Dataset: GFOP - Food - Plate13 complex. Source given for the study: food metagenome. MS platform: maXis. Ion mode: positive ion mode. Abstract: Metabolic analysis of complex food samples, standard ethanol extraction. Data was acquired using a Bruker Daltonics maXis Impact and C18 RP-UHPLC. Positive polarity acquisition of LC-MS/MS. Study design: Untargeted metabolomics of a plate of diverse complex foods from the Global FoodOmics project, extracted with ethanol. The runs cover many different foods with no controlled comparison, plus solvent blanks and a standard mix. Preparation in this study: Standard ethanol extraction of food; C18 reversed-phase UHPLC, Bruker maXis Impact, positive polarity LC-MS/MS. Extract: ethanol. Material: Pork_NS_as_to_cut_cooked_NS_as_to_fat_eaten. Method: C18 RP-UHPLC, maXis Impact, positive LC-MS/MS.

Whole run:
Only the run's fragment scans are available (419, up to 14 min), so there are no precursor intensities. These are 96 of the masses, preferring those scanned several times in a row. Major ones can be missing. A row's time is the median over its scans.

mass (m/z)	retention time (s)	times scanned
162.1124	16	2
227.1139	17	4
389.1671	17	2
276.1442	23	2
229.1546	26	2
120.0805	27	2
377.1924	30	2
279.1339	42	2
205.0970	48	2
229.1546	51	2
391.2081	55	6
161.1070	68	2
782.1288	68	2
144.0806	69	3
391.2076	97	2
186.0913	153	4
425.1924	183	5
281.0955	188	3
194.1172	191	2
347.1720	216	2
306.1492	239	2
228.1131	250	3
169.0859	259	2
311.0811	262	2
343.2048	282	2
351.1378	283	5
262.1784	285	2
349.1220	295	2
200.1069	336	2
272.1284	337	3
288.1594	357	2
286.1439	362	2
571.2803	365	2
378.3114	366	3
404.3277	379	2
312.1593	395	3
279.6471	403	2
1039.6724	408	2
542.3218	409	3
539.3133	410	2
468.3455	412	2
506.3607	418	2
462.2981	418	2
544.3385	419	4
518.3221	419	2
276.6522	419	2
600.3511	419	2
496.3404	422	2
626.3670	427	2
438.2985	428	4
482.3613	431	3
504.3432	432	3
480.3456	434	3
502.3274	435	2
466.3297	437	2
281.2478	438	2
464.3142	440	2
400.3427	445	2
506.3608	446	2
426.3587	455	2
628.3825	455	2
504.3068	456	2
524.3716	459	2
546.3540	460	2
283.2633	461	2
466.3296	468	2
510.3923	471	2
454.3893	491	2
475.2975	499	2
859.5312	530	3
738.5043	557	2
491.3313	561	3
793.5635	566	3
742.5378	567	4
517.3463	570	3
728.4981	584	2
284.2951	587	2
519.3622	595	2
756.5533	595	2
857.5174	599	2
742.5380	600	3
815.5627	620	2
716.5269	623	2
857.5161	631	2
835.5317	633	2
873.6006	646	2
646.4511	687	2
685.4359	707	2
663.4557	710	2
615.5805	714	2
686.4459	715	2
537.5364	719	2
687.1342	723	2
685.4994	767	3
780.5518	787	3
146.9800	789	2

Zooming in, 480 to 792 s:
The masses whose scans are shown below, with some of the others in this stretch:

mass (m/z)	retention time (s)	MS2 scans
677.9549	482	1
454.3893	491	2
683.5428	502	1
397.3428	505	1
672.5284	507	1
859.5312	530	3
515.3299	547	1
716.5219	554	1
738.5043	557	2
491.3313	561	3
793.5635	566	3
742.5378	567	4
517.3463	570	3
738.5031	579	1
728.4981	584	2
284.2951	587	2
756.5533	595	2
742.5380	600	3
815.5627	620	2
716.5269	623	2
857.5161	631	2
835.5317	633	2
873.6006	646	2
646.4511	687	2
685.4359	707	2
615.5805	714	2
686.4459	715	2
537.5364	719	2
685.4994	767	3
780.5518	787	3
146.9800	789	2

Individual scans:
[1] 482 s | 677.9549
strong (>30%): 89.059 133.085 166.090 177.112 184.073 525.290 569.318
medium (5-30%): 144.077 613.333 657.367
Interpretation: By mass alone: 144.077 C5H10N3O2+, 89.059 C4H9O2+. Often a marker: 89.059 (polyethylene glycol unit); isomers are possible.

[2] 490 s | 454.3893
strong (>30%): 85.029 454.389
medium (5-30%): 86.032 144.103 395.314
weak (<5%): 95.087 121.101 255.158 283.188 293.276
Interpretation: [M+H]+ of CAR 20:1, C27H51NO4 (rule-based lipid annotation). Double-bond position and branching are not determined.
Peak formulas, by exact mass: 85.029 C4H5O2+; 121.101 C9H13+; 144.103 C7H14NO2+; 255.158 C14H23O4+; 395.314 C24H43O4+ (loss of C3H9N); 454.389 C27H52NO4+ (precursor)

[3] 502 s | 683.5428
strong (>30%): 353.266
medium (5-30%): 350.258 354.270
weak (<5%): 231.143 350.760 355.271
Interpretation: Ion formula C38H76NaO8+; adduct and structure open. (p = 0.99).
Peak formulas, by exact mass: 353.266 C19H38NaO4+

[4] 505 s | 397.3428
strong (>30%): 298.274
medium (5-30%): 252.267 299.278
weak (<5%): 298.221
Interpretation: Tentative composition C23H45N2O3+. (p = 0.52).
Peak formulas, by exact mass: 252.267 C17H34N+; 298.274 C18H36NO2+ (loss of C5H9NO)

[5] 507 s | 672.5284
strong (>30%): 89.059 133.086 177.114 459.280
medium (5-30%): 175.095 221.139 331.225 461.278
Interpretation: Ion formula C34H74NO11+; adduct and structure open. (p = 0.98).
Peak formulas, by exact mass: 89.059 C4H9O2+; 133.086 C6H13O3+; 177.114 C11H15NO+•; 221.139 C10H21O5+; 331.225 C21H31O3+; 459.280 C20H43O11+

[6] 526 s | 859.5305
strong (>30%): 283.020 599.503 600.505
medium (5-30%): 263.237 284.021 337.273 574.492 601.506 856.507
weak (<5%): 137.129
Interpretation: Tentatively the lipid PI 36:4 (C45H79O13P, [M+H]+). (p = 0.59).
Peak formulas, by exact mass: 263.237 C18H31O+; 283.020 C8H12O9P+; 337.273 C21H37O3+; 599.503 C39H67O4+

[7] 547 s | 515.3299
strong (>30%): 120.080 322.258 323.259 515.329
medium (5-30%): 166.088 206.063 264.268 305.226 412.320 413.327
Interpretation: Tentative composition C30H47N2O3S+. (p = 0.70).
Peak formulas, by exact mass: 120.080 C8H10N+; 206.063 C11H12NOS+; 264.268 C18H34N+; 412.320 C27H42NO2+; 413.327 C27H43NO2+•; 515.329 C30H47N2O3S+ (precursor)

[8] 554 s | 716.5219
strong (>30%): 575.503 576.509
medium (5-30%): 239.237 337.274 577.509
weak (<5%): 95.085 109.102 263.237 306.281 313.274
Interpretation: Lipid: PE 34:2 (C39H74NO8P, [M+H]+).
Peak formulas, by exact mass: 239.237 C16H31O+; 263.237 C18H31O+; 337.274 C21H37O3+; 575.503 C37H67O4+

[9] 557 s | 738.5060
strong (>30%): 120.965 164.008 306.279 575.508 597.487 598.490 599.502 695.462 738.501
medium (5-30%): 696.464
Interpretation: Elutes with scan 8, and together they fit one molecule, C39H74NO8P, as [M+H]+ there and [M+Na]+ here. The ion is then C39H74NNaO8P+.
Peak formulas, by exact mass: 164.008 C2H8NNaO4P+; 306.279 C20H36NO+; 599.502 C37H68NaO4+; 695.462 C37H69NaO8P+ (loss of C2H5N); 738.501 C39H74NNaO8P+ (precursor)

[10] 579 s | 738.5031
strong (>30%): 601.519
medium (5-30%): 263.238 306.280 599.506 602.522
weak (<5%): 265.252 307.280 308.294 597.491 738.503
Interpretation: Ion C39H74NNaO8P+, likely [M+Na]+ of C39H74NO8P; structure open. (p = 0.84). Class: Glycerophospholipids.
Peak formulas, by exact mass: 306.280 C20H36NO+; 738.503 C39H74NNaO8P+ (precursor)

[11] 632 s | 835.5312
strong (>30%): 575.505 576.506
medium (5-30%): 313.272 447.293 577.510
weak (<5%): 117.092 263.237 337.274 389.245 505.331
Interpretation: Tentatively the lipid PI 34:2 (C43H79O13P, [M+H]+). (p = 0.62).
Peak formulas, by exact mass: 263.237 C18H31O+; 313.272 C19H37O3+; 389.245 C20H38O5P+; 447.293 C23H43O8+; 575.505 C37H67O4+

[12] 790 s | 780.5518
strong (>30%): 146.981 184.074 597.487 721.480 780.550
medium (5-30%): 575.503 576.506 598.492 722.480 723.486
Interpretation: Tentatively the lipid PC 34:2 (C42H80NO8P, [M+Na]+). (p = 0.61).
Peak formulas, by exact mass: 146.981 C2H5NaO4P+; 575.503 C37H67O4+; 721.480 C39H71NaO8P+ (loss of C3H9N); 780.550 C42H80NNaO8P+ (precursor)

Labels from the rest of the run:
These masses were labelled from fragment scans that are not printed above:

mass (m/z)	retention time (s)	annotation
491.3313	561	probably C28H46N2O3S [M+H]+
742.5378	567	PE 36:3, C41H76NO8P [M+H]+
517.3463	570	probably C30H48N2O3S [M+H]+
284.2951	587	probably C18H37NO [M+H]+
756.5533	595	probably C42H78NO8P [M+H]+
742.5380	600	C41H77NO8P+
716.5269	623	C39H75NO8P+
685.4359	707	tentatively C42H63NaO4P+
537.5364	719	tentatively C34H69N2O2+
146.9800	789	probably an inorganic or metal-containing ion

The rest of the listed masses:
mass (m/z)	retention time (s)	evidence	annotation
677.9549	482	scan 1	unknown
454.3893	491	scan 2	CAR 20:1, C27H51NO4 [M+H]+
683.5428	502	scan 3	C38H76NaO8+
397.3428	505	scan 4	tentatively C23H45N2O3+
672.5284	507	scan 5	C34H74NO11+
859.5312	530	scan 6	tentatively PI 36:4, C45H79O13P [M+H]+
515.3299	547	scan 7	tentatively C30H47N2O3S+
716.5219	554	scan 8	PE 34:2, C39H74NO8P [M+H]+
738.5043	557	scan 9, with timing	probably [M+Na]+ of the molecule that gives 716.5219 (PE 34:2)
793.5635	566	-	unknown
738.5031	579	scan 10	probably C39H74NO8P [M+Na]+
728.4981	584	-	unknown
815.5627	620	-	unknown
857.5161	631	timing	probably [M+Na]+ of the molecule that gives 835.5317 (tentatively PI 34:2)
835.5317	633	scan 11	tentatively PI 34:2, C43H79O13P [M+H]+
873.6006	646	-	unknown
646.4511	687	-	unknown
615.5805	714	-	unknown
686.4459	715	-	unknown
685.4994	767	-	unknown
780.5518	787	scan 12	tentatively PC 34:2, C42H80NO8P [M+Na]+

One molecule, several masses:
- At 554 s, 2 masses probably come from one molecule, PE 34:2 (C39H74NO8P): 716.5219 [M+H]+ and 738.5043 [M+Na]+.
- At 633 s, 2 masses probably come from one molecule, tentatively PI 34:2 (C43H79O13P): 835.5317 [M+H]+ and 857.5161 [M+Na]+.